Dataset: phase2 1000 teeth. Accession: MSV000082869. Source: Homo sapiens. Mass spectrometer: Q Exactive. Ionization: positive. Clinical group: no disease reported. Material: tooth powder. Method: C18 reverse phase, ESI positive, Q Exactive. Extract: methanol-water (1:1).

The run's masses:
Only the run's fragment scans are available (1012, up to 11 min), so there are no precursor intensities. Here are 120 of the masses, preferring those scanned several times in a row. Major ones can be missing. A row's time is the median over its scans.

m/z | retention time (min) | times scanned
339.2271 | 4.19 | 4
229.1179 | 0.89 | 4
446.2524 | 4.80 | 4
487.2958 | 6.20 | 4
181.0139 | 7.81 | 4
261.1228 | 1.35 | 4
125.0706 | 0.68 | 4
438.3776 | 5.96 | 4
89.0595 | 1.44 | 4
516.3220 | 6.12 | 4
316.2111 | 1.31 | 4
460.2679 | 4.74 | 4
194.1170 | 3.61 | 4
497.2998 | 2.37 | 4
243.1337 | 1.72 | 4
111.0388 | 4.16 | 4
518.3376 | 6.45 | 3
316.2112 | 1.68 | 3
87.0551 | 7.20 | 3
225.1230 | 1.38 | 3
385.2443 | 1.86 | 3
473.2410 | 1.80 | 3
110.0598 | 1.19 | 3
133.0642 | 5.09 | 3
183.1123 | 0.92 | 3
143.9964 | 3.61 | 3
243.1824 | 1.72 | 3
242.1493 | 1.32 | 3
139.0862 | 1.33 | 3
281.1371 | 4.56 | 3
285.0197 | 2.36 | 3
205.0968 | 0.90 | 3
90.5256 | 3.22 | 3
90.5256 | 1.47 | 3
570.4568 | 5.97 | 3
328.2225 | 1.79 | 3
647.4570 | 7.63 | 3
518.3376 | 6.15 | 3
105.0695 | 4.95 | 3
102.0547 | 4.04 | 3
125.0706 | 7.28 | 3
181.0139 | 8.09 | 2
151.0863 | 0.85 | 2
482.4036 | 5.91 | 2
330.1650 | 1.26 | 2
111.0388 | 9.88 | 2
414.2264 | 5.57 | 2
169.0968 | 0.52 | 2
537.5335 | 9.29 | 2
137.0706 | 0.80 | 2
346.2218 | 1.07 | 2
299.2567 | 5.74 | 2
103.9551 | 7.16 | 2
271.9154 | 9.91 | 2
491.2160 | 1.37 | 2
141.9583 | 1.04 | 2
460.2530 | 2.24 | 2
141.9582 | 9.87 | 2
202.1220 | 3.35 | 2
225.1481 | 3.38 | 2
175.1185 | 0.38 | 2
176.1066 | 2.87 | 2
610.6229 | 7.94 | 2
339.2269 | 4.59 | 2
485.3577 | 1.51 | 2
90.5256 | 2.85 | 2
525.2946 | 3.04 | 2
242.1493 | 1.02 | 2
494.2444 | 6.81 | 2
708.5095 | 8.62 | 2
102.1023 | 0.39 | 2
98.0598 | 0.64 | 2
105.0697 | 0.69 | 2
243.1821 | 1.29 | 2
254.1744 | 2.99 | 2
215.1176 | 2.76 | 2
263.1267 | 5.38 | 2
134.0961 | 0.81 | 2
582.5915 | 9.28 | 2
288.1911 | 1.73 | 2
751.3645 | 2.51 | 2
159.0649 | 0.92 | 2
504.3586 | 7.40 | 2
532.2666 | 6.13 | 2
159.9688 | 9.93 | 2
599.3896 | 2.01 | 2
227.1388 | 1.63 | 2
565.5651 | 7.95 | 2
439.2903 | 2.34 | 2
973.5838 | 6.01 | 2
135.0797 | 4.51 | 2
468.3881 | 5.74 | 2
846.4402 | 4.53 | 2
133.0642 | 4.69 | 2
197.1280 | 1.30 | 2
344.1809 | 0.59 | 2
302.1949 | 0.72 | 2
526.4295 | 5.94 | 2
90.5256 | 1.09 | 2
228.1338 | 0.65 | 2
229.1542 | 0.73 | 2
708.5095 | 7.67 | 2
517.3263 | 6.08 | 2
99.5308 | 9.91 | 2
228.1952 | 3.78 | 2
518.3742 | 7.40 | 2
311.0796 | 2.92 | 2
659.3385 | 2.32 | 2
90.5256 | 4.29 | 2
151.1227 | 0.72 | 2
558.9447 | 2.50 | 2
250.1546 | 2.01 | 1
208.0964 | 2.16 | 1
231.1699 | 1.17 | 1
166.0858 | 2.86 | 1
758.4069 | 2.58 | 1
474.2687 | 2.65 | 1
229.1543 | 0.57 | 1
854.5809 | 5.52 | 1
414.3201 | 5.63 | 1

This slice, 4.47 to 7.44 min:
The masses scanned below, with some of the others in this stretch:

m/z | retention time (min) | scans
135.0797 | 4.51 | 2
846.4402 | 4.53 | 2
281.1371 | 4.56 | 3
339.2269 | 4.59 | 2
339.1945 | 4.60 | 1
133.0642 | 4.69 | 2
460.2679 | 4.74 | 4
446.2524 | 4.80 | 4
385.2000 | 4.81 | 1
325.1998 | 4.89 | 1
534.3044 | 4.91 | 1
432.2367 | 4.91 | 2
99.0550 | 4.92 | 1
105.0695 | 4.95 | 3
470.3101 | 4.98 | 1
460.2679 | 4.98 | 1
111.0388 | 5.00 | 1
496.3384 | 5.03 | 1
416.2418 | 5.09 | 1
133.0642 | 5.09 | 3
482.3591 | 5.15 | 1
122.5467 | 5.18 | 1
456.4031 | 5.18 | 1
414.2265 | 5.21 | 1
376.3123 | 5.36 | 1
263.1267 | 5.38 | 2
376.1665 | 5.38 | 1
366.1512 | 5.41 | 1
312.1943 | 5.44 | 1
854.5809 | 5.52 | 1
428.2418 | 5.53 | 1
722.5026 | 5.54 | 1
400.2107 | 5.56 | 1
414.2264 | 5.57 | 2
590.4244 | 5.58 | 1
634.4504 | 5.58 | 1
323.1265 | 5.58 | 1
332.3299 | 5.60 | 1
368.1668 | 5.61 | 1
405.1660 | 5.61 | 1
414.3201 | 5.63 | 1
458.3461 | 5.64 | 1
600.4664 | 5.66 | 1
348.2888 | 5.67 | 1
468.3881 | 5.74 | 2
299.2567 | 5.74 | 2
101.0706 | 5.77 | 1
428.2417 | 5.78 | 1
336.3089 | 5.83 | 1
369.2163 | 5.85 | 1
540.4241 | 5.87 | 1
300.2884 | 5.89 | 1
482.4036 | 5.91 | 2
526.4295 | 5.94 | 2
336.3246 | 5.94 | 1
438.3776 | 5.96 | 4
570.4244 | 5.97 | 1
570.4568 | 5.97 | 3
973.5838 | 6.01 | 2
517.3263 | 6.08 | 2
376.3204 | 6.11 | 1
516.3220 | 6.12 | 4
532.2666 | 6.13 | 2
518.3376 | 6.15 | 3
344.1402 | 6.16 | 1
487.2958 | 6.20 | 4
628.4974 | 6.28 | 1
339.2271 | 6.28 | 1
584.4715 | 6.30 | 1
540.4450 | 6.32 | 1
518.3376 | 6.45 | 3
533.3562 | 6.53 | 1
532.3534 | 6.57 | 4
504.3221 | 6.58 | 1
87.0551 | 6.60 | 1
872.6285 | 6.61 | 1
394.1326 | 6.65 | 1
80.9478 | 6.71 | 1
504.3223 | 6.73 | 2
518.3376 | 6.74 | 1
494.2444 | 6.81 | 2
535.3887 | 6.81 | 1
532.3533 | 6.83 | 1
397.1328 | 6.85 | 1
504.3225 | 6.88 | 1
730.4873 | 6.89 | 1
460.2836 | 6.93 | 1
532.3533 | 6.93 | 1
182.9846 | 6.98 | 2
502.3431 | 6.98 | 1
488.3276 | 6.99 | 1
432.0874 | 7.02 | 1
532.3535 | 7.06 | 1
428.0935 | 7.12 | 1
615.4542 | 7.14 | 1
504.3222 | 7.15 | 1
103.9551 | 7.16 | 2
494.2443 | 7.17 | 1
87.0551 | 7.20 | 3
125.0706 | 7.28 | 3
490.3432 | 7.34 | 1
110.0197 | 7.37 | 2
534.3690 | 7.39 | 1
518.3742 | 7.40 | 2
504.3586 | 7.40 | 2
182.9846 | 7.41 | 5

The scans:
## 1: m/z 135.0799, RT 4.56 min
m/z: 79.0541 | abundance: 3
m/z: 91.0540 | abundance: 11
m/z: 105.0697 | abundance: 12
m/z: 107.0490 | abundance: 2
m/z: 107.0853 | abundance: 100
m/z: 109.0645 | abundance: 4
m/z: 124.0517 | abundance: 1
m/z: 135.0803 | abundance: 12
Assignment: The ion is C9H11O+. (p = 1.00). Class: Benzene and substituted derivatives.
Fragment ions:
  91.0540: C7H7+ loss of C2H4O
  105.0697: C8H9+ loss of CH2O
  107.0853: C8H11+ loss of CO
  109.0645: C7H9O+ loss of C2H2
  135.0803: C9H11O+ precursor

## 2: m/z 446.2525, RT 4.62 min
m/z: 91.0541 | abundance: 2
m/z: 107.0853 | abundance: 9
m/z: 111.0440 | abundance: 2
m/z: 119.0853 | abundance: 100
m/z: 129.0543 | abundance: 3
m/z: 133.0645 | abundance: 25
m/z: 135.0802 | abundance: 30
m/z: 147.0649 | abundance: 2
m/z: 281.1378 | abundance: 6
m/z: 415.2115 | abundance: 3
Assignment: Ion C25H36NO6+, likely [M+NH4]+ of C25H32O6; structure open. (p = 0.90).
Fragment ions:
  107.0853: C8H11+
  119.0853: C9H11+
  133.0645: C9H9O+
  135.0802: C9H11O+
  281.1378: C15H21O5+
Possible structures for C25H32O6 [M+NH4]+ (probability):
  Cc1ccc(C2OC(C(O)CO)C3OC(c4ccc(C)c(C)c4)OC(C)C3O2)cc1C (0.13)
  Cc1ccc(C2OC3COC(c4ccc(C(C)C)cc4)OC3C(C(O)CO)O2)cc1C (0.09)
  Cc1ccc(C2OCC3OC(c4ccc(C(C)C)cc4)OC(C(O)CO)C3O2)cc1C (0.05)
  none of these (0.73)

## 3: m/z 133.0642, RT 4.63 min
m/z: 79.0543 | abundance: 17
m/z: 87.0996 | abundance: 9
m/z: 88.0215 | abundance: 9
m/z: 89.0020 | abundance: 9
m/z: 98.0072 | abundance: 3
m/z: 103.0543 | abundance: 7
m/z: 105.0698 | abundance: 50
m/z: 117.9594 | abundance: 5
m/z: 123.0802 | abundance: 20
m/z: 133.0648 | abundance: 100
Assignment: The ion is C9H9O+. (p = 1.00). Class: Benzene and substituted derivatives.
Fragment ions:
  79.0543: C6H7+ loss of C3H2O
  103.0543: C8H7+ loss of CH2O
  105.0698: C8H9+ loss of CO
  133.0648: C9H9O+ precursor

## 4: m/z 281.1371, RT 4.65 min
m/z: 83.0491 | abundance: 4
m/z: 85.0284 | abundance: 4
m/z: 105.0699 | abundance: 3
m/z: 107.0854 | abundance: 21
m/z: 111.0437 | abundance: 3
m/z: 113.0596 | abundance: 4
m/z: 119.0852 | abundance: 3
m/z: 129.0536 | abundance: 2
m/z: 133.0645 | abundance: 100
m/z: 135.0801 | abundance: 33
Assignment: The ion is C15H21O5+. (p = 0.99).
Fragment ions:
  83.0491: C5H7O+
  85.0284: C4H5O2+
  107.0854: C8H11+
  113.0596: C6H9O2+
  133.0645: C9H9O+
  135.0801: C9H11O+

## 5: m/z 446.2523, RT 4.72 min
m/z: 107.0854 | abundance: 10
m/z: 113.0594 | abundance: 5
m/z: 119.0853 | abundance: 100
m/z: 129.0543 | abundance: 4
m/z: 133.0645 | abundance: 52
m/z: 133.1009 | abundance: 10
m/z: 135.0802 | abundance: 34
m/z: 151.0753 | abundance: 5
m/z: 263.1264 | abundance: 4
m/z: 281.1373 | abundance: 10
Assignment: Ion C25H36NO6+, likely [M+NH4]+ of C25H32O6; structure open. (p = 0.96).
Fragment ions:
  107.0854: C8H11+
  113.0594: C6H9O2+
  119.0853: C9H11+
  133.0645: C9H9O+
  133.1009: C10H13+
  135.0802: C9H11O+
  151.0753: C9H11O2+
  281.1373: C15H21O5+
Possible structures for C25H32O6 [M+NH4]+ (probability):
  Cc1ccc(C2OC3COC(c4ccc(C(C)C)cc4)OC3C(C(O)CO)O2)cc1C (0.19)
  Cc1ccc(C2OCC3OC(c4ccc(C(C)C)cc4)OC(C(O)CO)C3O2)cc1C (0.10)
  Cc1ccc(C2OC(C(O)CO)C3OC(c4ccc(C)c(C)c4)OC(C)C3O2)cc1C (0.05)
  none of these (0.66)

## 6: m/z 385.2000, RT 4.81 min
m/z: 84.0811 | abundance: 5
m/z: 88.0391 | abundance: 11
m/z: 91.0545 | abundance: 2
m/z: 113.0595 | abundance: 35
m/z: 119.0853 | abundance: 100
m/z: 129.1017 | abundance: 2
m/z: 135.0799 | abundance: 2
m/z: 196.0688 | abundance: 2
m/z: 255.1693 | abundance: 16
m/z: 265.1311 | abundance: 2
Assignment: Ion C23H29O5+, likely [M+H]+ of C23H28O5; structure open. A better scan would help confirm this. (p = 0.85).
Fragment ions:
  113.0595: C6H9O2+
  119.0853: C9H11+
Possible structures for C23H28O5 [M+H]+ (probability):
  C=C(C)C(=O)OCCOc1ccc(C(C)(C)c2ccc(OCCO)cc2)cc1 (in silico) (0.15)
  none of these (0.85)

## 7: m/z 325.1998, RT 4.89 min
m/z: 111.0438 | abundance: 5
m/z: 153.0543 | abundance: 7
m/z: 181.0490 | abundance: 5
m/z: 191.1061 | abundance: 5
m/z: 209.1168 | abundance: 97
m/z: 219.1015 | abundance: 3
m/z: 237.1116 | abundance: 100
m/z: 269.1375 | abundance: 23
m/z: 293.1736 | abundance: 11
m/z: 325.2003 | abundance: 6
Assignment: Ion C18H29O5+, likely [M+H]+ of C18H28O5; structure open. (p = 0.84).
Fragment ions:
  111.0438: C6H7O2+
  153.0543: C8H9O3+
  181.0490: C9H9O4+
  191.1061: C12H15O2+
  209.1168: C12H17O3+
  237.1116: C13H17O4+ loss of C5H12O
  269.1375: C14H21O5+ loss of C4H8
  293.1736: C17H25O4+ loss of CH4O
  325.2003: C18H29O5+ precursor

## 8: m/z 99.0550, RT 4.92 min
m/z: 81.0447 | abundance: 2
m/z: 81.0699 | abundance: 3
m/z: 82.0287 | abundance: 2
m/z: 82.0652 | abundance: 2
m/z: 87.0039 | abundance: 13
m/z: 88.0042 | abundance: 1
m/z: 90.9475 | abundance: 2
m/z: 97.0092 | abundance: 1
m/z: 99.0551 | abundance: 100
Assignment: Ion C4H7N2O+, likely [M+H]+ of C4H6N2O; structure open.

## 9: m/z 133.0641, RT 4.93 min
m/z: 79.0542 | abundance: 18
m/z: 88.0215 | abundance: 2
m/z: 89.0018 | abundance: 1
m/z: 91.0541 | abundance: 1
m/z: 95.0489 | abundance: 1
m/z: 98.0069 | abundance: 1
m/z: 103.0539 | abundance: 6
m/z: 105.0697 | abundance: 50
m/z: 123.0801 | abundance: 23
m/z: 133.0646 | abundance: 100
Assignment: The ion is C9H9O+. (p = 1.00).
Fragment ions:
  79.0542: C6H7+ loss of C3H2O
  103.0539: C8H7+ loss of CH2O
  105.0697: C8H9+ loss of CO
  133.0646: C9H9O+ precursor

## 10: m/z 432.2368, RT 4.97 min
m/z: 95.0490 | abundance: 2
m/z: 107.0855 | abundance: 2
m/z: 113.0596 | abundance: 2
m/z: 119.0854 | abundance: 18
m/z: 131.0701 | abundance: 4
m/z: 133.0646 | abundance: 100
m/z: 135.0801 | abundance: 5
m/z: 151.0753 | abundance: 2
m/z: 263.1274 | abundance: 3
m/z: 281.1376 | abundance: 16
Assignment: Ion C24H34NO6+, likely [M+NH4]+ of C24H30O6; structure open. (p = 0.98).
Fragment ions:
  119.0854: C9H11+
  131.0701: C6H11O3+
  133.0646: C9H9O+
  135.0801: C9H11O+
  281.1376: C15H21O5+
Possible structures for C24H30O6 [M+NH4]+ (probability):
  Dimethyldibenzylidene sorbitol, Cc1ccc(C2OC3COC(c4ccc(C)c(C)c4)OC3C(C(O)CO)O2)cc1C (0.22)
  Cc1ccc(C2OCC(C(O)C(O)C3COC(c4ccc(C)c(C)c4)O3)O2)cc1C (0.07)
  CCc1ccc(C2OC3COC(c4ccc(CC)cc4)OC3C(C(O)CO)O2)cc1 (0.06)
  Cc1cc(C)cc(C2OC3COC(c4cc(C)cc(C)c4)OC3C(C(O)CO)O2)c1 (0.05)
  none of these (0.60)

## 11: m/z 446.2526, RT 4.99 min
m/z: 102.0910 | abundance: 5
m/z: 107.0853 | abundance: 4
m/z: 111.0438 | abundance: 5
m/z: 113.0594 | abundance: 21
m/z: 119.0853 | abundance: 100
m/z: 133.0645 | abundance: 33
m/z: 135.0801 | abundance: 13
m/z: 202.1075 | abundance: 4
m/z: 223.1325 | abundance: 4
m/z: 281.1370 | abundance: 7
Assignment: The ion is C25H36NO6+. (p = 0.99).
Fragment ions:
  111.0438: C6H7O2+
  113.0594: C6H9O2+
  119.0853: C9H11+
  133.0645: C9H9O+
  135.0801: C9H11O+
  223.1325: C13H19O3+
  281.1370: C15H21O5+

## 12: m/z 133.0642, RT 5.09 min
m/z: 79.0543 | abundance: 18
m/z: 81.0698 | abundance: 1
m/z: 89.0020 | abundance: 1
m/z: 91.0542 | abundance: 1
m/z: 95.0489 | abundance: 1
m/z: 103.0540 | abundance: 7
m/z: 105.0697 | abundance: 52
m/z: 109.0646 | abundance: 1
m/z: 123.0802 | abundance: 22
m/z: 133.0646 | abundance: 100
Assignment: The ion is C9H9O+. (p = 1.00).
Fragment ions:
  79.0543: C6H7+ loss of C3H2O
  103.0540: C8H7+ loss of CH2O
  105.0697: C8H9+ loss of CO
  133.0646: C9H9O+ precursor

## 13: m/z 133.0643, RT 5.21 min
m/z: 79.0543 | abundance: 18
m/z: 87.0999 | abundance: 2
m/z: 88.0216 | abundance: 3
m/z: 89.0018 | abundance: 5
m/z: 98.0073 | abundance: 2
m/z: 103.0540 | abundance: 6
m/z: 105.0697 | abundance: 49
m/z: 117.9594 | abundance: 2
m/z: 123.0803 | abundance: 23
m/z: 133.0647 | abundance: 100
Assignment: The ion is C9H9O+. (p = 1.00). Class: Benzene and substituted derivatives.
Fragment ions:
  79.0543: C6H7+ loss of C3H2O
  103.0540: C8H7+ loss of CH2O
  105.0697: C8H9+ loss of CO
  133.0647: C9H9O+ precursor

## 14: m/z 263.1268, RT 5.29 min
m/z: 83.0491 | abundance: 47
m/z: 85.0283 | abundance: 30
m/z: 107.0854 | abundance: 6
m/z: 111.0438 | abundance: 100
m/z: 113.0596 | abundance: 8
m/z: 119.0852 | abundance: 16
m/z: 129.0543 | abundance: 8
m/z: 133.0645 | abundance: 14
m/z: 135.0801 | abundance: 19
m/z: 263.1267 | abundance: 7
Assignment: The ion is C15H19O4+. (p = 0.99).
Fragment ions:
  83.0491: C5H7O+
  85.0283: C4H5O2+
  107.0854: C8H11+
  111.0438: C6H7O2+
  113.0596: C6H9O2+
  119.0852: C9H11+
  129.0543: C6H9O3+
  133.0645: C9H9O+
  135.0801: C9H11O+
  263.1267: C15H19O4+ precursor

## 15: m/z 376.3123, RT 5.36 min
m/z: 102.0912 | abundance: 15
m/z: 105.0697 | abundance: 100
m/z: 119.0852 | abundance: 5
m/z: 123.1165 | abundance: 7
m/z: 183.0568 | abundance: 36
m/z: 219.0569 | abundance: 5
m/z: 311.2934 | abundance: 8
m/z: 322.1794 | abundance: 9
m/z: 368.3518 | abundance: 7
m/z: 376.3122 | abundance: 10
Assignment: Low-mass fragments fit 123.1165 C9H15+, 105.0697 C8H9+. Formula: undetermined. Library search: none.

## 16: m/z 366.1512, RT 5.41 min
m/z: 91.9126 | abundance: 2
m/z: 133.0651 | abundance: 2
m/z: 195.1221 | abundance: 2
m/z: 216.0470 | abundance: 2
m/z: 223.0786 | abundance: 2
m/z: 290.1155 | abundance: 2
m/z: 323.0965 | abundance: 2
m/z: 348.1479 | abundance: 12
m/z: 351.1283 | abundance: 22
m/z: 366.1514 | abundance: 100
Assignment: Tentative composition C22H24NO2S+. Another ion of the same compound would help confirm this. (p = 0.64).
Fragment ions:
  133.0651: C9H9O+
  216.0470: C12H10NOS+
  223.0786: C12H15O2S+
  290.1155: C19H16NO2+ loss of C3H8S
  351.1283: C21H21NO2S+•
  366.1514: C22H24NO2S+ precursor

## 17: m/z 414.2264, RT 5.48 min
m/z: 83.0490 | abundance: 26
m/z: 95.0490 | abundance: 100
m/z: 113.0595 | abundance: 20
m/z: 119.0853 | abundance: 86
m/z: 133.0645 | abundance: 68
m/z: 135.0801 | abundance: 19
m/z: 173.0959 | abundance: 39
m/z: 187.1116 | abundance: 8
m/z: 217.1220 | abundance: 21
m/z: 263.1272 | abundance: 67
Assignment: The ion is C24H32NO5+. (p = 0.97).
Fragment ions:
  83.0490: C5H7O+
  95.0490: C6H7O+
  113.0595: C6H9O2+
  119.0853: C9H11+
  133.0645: C9H9O+
  135.0801: C9H11O+
  173.0959: C12H13O+
  187.1116: C13H15O+
  217.1220: C14H17O2+
  263.1272: C15H19O4+

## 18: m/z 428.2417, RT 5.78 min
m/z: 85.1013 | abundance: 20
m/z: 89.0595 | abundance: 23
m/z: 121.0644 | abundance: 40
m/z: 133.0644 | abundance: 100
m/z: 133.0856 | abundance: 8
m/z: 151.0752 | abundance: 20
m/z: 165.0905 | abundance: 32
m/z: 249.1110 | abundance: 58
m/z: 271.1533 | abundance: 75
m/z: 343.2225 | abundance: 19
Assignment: Tentative composition C25H34NO5+. (p = 0.51).
Fragment ions:
  85.1013: C6H13+
  121.0644: C8H9O+
  133.0644: C9H9O+
  151.0752: C9H11O2+
  165.0905: C10H13O2+
  249.1110: C14H17O4+
  271.1533: C14H23O5+

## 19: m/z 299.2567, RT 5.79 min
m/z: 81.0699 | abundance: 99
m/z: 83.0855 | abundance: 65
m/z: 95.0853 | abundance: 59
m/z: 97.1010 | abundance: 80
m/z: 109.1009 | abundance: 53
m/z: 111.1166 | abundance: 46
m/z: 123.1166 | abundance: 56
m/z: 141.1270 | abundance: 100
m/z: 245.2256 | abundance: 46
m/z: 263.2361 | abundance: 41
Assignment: The ion is C18H35O3+. (p = 1.00).
Fragment ions:
  81.0699: C6H9+
  83.0855: C6H11+
  95.0853: C7H11+
  97.1010: C7H13+
  109.1009: C8H13+
  111.1166: C8H15+
  123.1166: C9H15+
  141.1270: C9H17O+
  245.2256: C18H29+ loss of 3 H2O
  263.2361: C18H31O+ loss of 2 H2O

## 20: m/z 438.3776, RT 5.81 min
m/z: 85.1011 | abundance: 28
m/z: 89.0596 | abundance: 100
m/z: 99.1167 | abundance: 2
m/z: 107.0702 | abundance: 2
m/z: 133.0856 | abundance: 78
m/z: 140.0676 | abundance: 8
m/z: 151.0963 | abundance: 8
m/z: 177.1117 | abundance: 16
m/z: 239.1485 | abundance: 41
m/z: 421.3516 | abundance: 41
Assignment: Ion C23H52NO6+, likely [M+NH4]+ of C23H48O6; structure open. (p = 0.99).
Fragment ions:
  85.1011: C6H13+
  151.0963: C6H15O4+
  239.1485: C10H23O6+
  421.3516: C23H49O6+ loss of NH3

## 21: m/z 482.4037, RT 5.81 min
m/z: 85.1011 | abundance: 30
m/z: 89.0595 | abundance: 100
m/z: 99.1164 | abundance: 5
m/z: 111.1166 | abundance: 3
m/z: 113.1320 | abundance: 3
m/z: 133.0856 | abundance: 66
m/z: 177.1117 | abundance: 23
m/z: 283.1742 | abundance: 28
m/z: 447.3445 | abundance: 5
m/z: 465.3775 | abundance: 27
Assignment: Ion C25H56NO7+, likely [M+NH4]+ of C25H52O7; structure open. (p = 0.99).
Fragment ions:
  85.1011: C6H13+
  99.1164: C7H15+
  283.1742: C12H27O7+
  465.3775: C25H53O7+ loss of NH3

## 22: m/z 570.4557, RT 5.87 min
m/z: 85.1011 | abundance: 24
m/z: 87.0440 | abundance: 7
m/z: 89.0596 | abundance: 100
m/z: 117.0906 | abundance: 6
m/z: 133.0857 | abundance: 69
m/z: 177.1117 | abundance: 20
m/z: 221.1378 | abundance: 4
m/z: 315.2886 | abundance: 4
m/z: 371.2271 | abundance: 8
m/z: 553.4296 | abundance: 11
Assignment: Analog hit: Polidocanol | CCCCCCCCCCCCOCCOCCOCCOCCOCCOCCOCCOCCOCCO | [M+NH4]+ | delta -30.0106 | -CH2O. That gives C29H60O9 ([M+NH4]+). Treat the relationship as a lead only.
Fragment ions:
  85.1011: C6H13+
  87.0440: C4H7O2+
  89.0596: C4H9O2+
  117.0906: C6H13O2+
  133.0857: C6H13O3+
  177.1117: C8H17O4+
  221.1378: C10H21O5+
  371.2271: C16H35O9+
  553.4296: C29H61O9+ loss of NH3

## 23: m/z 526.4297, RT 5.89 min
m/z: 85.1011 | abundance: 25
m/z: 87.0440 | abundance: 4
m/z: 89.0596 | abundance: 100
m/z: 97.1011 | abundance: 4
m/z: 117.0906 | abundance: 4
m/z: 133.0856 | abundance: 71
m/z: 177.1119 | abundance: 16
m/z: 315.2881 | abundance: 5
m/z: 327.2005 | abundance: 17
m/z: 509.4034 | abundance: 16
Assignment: Ion C27H60NO8+, likely [M+NH4]+ of C27H56O8; structure open. (p = 0.97). Class: Organooxygen compounds.
Fragment ions:
  85.1011: C6H13+
  87.0440: C4H7O2+
  97.1011: C7H13+
  117.0906: C6H13O2+
  327.2005: C14H31O8+
  509.4034: C27H57O8+ loss of NH3
Possible structures for C27H56O8 [M+NH4]+ (probability):
  CCCCCCCCCCCCCOCCOCCOCCOCCOCCOCCOCCO (0.19)
  CCCCCCCCCCCC(C)OCCOCCOCCOCCOCCOCCOCCO (in silico) (0.10)
  none of these (0.71)

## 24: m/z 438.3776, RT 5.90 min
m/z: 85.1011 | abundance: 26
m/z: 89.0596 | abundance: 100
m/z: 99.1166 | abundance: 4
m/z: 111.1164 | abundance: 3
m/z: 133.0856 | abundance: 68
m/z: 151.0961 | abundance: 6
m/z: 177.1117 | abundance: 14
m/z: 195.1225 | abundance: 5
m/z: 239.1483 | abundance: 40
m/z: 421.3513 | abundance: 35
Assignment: Ion C23H52NO6+, likely [M+NH4]+ of C23H48O6; structure open. (p = 0.99). Class: Organooxygen compounds.
Fragment ions:
  85.1011: C6H13+
  99.1166: C7H15+
  151.0961: C6H15O4+
  195.1225: C8H19O5+
  239.1483: C10H23O6+
  421.3513: C23H49O6+ loss of NH3

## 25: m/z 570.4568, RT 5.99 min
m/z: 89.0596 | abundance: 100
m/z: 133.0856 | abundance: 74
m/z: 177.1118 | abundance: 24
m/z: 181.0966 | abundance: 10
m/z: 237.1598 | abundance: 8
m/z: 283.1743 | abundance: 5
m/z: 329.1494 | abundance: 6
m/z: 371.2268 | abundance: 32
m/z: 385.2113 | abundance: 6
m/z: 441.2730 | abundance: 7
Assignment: Ion C29H64NO9+, likely [M+NH4]+ of C29H60O9; structure open. (p = 0.94). Class: Organooxygen compounds.
Fragment ions:
  89.0596: C4H9O2+
  133.0856: C6H13O3+
  177.1118: C8H17O4+
  283.1743: C12H27O7+
  371.2268: C16H35O9+
Possible structures for C29H60O9 [M+NH4]+ (probability):
  CCCCCCCCCCCC(C)OCCOCCOCCOCCOCCOCCOCCOCCO (0.26)
  CCCCCCCCCCCCCOCCOCCOCCOCCOCCOCCOCCOCCO (0.14)
  CCCCCCCCCCC(CC)OCCOCCOCCOCCOCCOCCOCCOCCO (in silico) (0.04)
  CCCCCCC(CCCCCC)OCCOCCOCCOCCOCCOCCOCCOCCO (in silico) (0.03)
  none of these (0.53)

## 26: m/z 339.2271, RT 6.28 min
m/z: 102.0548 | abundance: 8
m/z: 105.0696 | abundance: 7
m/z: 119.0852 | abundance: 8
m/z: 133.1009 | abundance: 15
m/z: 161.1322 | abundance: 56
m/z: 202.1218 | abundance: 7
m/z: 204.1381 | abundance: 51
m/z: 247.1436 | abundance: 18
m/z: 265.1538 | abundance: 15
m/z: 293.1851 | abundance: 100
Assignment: Ion C18H31N2O4+, likely [M+H]+ of C18H30N2O4; structure open. (p = 0.72).
Fragment ions:
  102.0548: C4H8NO2+
  105.0696: C8H9+
  119.0852: C9H11+
  133.1009: C10H13+
  161.1322: C12H17+
  204.1381: C13H18NO+
  265.1538: C14H21N2O3+ loss of C4H10O
  293.1851: C16H25N2O3+ loss of C2H6O

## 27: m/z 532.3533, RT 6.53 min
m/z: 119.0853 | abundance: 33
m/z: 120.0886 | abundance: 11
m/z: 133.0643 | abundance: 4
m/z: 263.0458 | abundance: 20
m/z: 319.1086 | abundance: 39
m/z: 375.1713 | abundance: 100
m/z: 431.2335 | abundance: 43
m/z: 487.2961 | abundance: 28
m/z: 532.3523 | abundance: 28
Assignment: Tentative composition C31H48NO6+. What was isolated is the M+2 isotope of that ion.

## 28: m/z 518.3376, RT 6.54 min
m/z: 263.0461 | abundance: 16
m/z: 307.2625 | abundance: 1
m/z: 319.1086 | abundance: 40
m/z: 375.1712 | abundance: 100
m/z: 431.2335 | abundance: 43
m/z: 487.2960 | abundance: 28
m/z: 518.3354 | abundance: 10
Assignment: Mass differences fit CH5N to 487.2960. Formula candidates: C30H49NO4P+, score 0.38. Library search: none.

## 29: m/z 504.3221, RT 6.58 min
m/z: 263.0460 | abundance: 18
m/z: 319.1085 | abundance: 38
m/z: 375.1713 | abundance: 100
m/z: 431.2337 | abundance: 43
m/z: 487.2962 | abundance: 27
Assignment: [M+NH4]+ of C29H43O4P; best candidate, uncertain: CC(C)(C)c1cc2c(c(C(C)(C)C)c1)OP(=O)(O)Oc1c(cc(C(C)(C)C)cc1C(C)(C)C)C2. (p = 0.63).
Fragment ions:
  263.0460: C13H12O4P+
  319.1085: C17H20O4P+
  375.1713: C21H28O4P+
  431.2337: C25H36O4P+ loss of C4H11N
  487.2962: C29H44O4P+ loss of NH3
Possible structures for C29H43O4P [M+NH4]+ (probability):
  CC(C)(C)c1cc2c(c(C(C)(C)C)c1)OP(=O)(O)Oc1c(cc(C(C)(C)C)cc1C(C)(C)C)C2 (0.63)
  none of these (0.37)

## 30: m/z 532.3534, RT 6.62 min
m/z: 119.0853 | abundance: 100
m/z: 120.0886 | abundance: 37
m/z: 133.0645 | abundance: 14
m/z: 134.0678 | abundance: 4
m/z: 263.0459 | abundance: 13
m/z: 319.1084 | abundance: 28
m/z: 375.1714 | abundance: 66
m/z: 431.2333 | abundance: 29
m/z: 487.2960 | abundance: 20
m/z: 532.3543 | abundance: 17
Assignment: Tentative composition C31H48NO6+. What was isolated is the M+2 isotope of that ion.

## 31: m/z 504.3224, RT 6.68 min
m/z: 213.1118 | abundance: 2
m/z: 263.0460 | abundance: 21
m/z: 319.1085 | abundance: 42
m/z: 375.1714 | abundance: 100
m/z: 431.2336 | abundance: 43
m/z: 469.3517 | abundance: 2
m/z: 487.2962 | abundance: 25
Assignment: [M+NH4]+ of C29H43O4P; best candidate, uncertain: CC(C)(C)c1cc2c(c(C(C)(C)C)c1)OP(=O)(O)Oc1c(cc(C(C)(C)C)cc1C(C)(C)C)C2. (p = 0.63).
Fragment ions:
  263.0460: C13H12O4P+
  319.1085: C17H20O4P+
  375.1714: C21H28O4P+
  431.2336: C25H36O4P+ loss of C4H11N
  487.2962: C29H44O4P+ loss of NH3
Possible structures for C29H43O4P [M+NH4]+ (probability):
  CC(C)(C)c1cc2c(c(C(C)(C)C)c1)OP(=O)(O)Oc1c(cc(C(C)(C)C)cc1C(C)(C)C)C2 (0.63)
  none of these (0.37)

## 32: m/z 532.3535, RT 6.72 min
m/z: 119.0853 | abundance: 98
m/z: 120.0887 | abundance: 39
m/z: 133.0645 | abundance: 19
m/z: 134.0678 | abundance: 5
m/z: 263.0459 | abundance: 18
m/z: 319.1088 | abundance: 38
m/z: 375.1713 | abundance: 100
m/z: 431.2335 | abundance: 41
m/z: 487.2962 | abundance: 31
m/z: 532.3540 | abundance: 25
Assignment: Tentative composition C31H48NO6+. What was isolated is the M+2 isotope of that ion.

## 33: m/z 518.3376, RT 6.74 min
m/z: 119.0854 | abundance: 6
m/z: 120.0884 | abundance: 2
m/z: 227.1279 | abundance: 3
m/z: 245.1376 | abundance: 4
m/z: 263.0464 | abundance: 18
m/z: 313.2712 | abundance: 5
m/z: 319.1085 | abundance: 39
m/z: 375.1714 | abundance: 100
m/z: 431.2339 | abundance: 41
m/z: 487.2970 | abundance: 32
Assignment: Mass differences fit CH5N to 487.2970. Low-mass fragments fit 119.0854 C9H11+. Formula: undetermined. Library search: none.

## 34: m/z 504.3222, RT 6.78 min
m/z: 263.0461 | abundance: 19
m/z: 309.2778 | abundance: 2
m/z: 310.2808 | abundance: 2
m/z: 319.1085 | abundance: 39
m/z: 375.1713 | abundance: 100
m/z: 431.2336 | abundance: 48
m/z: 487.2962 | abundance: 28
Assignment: [M+NH4]+ of C29H43O4P; best candidate, uncertain: CC(C)(C)c1cc2c(c(C(C)(C)C)c1)OP(=O)(O)Oc1c(cc(C(C)(C)C)cc1C(C)(C)C)C2. (p = 0.63).
Fragment ions:
  263.0461: C13H12O4P+
  319.1085: C17H20O4P+
  375.1713: C21H28O4P+
  431.2336: C25H36O4P+ loss of C4H11N
  487.2962: C29H44O4P+ loss of NH3
Possible structures for C29H43O4P [M+NH4]+ (probability):
  CC(C)(C)c1cc2c(c(C(C)(C)C)c1)OP(=O)(O)Oc1c(cc(C(C)(C)C)cc1C(C)(C)C)C2 (0.63)
  none of these (0.37)

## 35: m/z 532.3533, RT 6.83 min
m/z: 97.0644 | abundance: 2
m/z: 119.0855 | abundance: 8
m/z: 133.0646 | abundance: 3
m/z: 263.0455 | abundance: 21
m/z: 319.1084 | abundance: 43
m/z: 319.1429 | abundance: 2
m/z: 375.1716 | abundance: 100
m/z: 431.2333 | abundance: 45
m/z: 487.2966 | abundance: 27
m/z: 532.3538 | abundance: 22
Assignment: Tentative composition C31H48NO6+. What was isolated is the M+2 isotope of that ion.

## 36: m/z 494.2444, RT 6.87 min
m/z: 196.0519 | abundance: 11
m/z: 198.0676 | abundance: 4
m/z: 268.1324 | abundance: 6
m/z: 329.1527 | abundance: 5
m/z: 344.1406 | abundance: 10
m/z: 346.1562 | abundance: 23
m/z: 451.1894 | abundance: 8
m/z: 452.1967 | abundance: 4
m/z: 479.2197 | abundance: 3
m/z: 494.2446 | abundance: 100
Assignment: Mass differences fit C3H6 to 452.1967. Formula candidates: C29H37NO4P+, score 0.30. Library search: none.

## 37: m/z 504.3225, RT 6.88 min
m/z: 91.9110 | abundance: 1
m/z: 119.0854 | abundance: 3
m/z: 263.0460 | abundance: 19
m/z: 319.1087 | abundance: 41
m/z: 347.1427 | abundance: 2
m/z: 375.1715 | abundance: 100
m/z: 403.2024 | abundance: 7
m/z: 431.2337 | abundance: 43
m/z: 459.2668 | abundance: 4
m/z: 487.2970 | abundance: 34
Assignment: [M+NH4]+ of C29H43O4P; best candidate, uncertain: CC(C)(C)c1cc2c(c(C(C)(C)C)c1)OP(=O)(O)Oc1c(cc(C(C)(C)C)cc1C(C)(C)C)C2. (p = 0.63).
Fragment ions:
  263.0460: C13H12O4P+
  319.1087: C17H20O4P+
  375.1715: C21H28O4P+
  403.2024: C23H32O4P+
  431.2337: C25H36O4P+ loss of C4H11N
  459.2668: C27H40O4P+ loss of C2H7N
  487.2970: C29H44O4P+ loss of NH3
Possible structures for C29H43O4P [M+NH4]+ (probability):
  CC(C)(C)c1cc2c(c(C(C)(C)C)c1)OP(=O)(O)Oc1c(cc(C(C)(C)C)cc1C(C)(C)C)C2 (0.63)
  none of these (0.37)

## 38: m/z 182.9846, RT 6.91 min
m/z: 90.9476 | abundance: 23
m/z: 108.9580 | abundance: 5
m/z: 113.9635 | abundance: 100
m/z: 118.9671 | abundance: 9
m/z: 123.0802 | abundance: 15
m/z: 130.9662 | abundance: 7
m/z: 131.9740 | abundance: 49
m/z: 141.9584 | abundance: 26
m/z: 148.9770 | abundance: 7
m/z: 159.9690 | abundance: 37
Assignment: Likely inorganic or metal-containing ion. (p = 0.80)

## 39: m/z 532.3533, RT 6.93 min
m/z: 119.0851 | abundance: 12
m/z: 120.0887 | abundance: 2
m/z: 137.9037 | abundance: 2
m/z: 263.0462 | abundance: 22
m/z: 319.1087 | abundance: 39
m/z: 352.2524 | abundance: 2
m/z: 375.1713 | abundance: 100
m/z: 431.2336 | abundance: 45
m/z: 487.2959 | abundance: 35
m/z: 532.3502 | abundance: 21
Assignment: Tentative composition C31H48NO6+. What was isolated is the M+2 isotope of that ion.

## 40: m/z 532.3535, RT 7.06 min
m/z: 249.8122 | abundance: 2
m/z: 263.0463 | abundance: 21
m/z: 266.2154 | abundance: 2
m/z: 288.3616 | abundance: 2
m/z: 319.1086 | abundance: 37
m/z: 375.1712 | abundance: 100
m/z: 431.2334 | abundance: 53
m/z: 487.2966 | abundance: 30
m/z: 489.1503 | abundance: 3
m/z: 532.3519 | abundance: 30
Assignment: Mass differences fit C2H7N to 487.2966. Formula candidates: C31H51NO4P+, score 0.27. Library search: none.

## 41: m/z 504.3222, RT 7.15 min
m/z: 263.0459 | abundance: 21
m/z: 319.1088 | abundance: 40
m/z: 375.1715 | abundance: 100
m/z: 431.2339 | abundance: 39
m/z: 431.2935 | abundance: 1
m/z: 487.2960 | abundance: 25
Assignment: [M+NH4]+ of C29H43O4P; best candidate, uncertain: CC(C)(C)c1cc2c(c(C(C)(C)C)c1)OP(=O)(O)Oc1c(cc(C(C)(C)C)cc1C(C)(C)C)C2. (p = 0.63).
Fragment ions:
  263.0459: C13H12O4P+
  319.1088: C17H20O4P+
  375.1715: C21H28O4P+
  431.2339: C25H36O4P+ loss of C4H11N
  487.2960: C29H44O4P+ loss of NH3
Possible structures for C29H43O4P [M+NH4]+ (probability):
  CC(C)(C)c1cc2c(c(C(C)(C)C)c1)OP(=O)(O)Oc1c(cc(C(C)(C)C)cc1C(C)(C)C)C2 (0.63)
  none of these (0.37)

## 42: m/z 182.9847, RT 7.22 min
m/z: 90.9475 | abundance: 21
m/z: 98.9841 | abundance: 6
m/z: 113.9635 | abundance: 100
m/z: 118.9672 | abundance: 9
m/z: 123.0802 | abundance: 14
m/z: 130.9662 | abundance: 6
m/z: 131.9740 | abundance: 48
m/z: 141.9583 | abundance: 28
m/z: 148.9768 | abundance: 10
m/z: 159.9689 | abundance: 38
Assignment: Likely inorganic or metal-containing ion. (p = 0.80)

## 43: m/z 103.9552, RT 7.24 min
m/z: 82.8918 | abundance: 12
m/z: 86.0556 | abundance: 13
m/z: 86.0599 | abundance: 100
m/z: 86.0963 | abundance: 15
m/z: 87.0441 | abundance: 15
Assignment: Formula: undetermined. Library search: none.

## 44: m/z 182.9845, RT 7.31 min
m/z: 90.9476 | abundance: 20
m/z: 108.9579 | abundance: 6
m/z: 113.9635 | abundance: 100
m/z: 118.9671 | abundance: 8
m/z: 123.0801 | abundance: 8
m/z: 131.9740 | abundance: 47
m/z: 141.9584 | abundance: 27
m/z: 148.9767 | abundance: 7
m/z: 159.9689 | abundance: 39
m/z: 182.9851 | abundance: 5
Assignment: Likely inorganic or metal-containing ion. (p = 0.80)

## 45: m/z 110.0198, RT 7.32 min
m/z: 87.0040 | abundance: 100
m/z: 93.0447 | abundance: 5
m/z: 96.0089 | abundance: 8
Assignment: Likely inorganic or metal-containing ion. A better scan would help confirm this. (p = 0.90)

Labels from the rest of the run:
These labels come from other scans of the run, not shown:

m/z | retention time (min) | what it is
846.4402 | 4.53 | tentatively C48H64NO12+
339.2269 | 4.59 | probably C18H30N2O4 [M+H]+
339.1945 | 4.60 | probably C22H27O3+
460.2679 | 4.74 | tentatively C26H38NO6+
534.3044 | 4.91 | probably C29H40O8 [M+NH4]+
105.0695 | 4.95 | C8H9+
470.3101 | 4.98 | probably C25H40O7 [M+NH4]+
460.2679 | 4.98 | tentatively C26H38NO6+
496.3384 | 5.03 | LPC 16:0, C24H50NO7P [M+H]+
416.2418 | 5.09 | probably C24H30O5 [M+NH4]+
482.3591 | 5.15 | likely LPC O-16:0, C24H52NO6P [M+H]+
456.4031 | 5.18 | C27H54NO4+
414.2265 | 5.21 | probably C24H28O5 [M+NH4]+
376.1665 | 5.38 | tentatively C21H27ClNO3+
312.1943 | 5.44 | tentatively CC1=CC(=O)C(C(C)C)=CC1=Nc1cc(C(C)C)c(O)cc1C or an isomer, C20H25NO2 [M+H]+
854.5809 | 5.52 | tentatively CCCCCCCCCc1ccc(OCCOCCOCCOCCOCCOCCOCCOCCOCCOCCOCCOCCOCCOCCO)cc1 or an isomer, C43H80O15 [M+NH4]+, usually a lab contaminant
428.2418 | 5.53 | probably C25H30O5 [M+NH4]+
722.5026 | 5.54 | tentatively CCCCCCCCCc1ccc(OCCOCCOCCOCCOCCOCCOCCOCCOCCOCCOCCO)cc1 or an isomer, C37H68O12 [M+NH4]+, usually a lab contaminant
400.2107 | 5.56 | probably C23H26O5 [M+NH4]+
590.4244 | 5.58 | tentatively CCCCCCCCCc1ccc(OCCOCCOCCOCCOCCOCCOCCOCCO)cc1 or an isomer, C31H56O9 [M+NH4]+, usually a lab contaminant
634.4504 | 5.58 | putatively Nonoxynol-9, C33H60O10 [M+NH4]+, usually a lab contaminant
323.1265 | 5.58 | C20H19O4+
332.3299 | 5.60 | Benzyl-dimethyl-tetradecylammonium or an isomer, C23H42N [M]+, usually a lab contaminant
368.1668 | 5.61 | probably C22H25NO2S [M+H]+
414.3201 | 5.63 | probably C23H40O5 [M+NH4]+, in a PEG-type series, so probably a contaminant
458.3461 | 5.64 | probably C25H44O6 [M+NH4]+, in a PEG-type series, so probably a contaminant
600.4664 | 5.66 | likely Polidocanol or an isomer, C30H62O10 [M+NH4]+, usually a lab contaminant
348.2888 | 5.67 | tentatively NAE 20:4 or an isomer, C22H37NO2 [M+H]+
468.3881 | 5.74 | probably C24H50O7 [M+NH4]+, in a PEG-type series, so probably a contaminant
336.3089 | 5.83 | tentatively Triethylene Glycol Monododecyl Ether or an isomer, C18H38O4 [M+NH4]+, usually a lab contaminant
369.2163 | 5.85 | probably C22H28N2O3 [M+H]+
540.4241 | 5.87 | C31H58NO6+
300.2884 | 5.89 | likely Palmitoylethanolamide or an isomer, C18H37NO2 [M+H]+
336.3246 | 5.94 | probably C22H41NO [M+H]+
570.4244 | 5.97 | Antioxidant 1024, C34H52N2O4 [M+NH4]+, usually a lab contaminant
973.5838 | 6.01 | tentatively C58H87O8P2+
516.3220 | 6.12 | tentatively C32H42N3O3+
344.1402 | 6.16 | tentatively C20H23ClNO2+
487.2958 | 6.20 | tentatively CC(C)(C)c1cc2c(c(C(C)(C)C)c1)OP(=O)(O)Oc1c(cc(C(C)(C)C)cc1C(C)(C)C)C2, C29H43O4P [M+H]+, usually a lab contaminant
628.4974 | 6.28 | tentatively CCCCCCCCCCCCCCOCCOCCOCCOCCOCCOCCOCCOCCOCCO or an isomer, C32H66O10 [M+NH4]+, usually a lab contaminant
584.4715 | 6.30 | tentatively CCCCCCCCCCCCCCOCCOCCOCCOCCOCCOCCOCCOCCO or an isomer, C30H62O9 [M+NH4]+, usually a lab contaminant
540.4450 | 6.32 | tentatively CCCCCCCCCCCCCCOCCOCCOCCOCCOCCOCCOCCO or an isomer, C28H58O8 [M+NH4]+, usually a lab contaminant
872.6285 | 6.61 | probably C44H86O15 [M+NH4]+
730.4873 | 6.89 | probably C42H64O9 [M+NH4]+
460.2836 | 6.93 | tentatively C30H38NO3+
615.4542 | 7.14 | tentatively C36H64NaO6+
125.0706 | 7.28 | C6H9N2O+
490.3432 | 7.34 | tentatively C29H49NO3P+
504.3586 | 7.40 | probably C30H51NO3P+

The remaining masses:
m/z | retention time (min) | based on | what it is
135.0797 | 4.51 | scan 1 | C9H11O+
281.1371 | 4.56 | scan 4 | C15H21O5+
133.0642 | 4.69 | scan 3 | C9H9O+
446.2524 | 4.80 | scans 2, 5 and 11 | probably C25H32O6 [M+NH4]+
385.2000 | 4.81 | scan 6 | probably C23H28O5 [M+H]+
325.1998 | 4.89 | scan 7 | probably C18H28O5 [M+H]+
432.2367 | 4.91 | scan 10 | probably C24H30O6 [M+NH4]+
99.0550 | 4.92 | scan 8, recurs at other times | probably C4H6N2O [M+H]+ (perhaps background, or a peak's tail)
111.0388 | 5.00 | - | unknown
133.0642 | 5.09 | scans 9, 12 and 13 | C9H9O+
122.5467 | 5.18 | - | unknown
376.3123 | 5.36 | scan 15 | unknown
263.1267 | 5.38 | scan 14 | C15H19O4+
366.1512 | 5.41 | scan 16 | tentatively C22H24NO2S+
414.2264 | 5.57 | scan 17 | C24H32NO5+
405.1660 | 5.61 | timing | probably [M+Na]+ of the molecule that gives 400.2107 (C23H26O5)
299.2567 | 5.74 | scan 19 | C18H35O3+
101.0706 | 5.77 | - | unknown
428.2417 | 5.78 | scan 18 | tentatively C25H34NO5+
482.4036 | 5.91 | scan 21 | probably C25H52O7 [M+NH4]+, in a PEG-type series, so probably a contaminant
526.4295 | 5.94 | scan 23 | probably C27H56O8 [M+NH4]+, in a PEG-type series, so probably a contaminant
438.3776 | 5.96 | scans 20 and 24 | probably C23H48O6 [M+NH4]+, in a PEG-type series, so probably a contaminant
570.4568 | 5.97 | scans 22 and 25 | probably C29H60O9 [M+NH4]+, in a PEG-type series, so probably a contaminant
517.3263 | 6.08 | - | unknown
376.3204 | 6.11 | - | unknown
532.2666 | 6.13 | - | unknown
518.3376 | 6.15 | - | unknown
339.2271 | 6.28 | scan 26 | probably C18H30N2O4 [M+H]+
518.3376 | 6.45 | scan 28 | unknown
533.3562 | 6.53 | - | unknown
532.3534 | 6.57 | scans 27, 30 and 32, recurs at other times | perhaps an isotope peak of C31H48NO6+ (perhaps background, or a peak's tail)
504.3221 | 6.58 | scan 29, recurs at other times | tentatively CC(C)(C)c1cc2c(c(C(C)(C)C)c1)OP(=O)(O)Oc1c(cc(C(C)(C)C)cc1C(C)(C)C)C2, C29H43O4P [M+NH4]+, usually a lab contaminant (perhaps background, or a peak's tail)
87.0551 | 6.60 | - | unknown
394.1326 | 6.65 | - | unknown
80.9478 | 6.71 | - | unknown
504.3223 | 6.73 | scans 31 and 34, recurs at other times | tentatively CC(C)(C)c1cc2c(c(C(C)(C)C)c1)OP(=O)(O)Oc1c(cc(C(C)(C)C)cc1C(C)(C)C)C2, C29H43O4P [M+NH4]+, usually a lab contaminant (perhaps background, or a peak's tail)
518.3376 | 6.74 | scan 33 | unknown
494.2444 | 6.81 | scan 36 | unknown
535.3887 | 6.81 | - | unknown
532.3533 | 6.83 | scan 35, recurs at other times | perhaps an isotope peak of C31H48NO6+ (perhaps background, or a peak's tail)
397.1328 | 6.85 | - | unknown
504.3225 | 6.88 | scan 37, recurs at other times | tentatively CC(C)(C)c1cc2c(c(C(C)(C)C)c1)OP(=O)(O)Oc1c(cc(C(C)(C)C)cc1C(C)(C)C)C2, C29H43O4P [M+NH4]+, usually a lab contaminant (perhaps background, or a peak's tail)
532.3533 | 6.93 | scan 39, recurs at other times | perhaps an isotope peak of C31H48NO6+ (perhaps background, or a peak's tail)
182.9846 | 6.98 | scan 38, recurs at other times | probably an inorganic or metal-containing ion (perhaps background, or a peak's tail)
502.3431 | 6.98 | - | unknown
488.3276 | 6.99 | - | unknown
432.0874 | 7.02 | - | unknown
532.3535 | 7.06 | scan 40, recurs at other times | unknown (perhaps background, or a peak's tail)
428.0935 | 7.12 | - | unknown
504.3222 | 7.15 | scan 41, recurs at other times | tentatively CC(C)(C)c1cc2c(c(C(C)(C)C)c1)OP(=O)(O)Oc1c(cc(C(C)(C)C)cc1C(C)(C)C)C2, C29H43O4P [M+NH4]+, usually a lab contaminant (perhaps background, or a peak's tail)
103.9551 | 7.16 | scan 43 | unknown
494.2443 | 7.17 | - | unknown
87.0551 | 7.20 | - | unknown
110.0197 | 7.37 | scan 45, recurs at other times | probably an inorganic or metal-containing ion (perhaps background, or a peak's tail)
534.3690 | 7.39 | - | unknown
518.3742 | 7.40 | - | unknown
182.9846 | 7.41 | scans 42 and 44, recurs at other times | probably an inorganic or metal-containing ion (perhaps background, or a peak's tail)

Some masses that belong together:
- At 5.56 min, 2 masses probably come from one molecule, C23H26O5: 400.2107 [M+NH4]+ and 405.1660 [M+Na]+.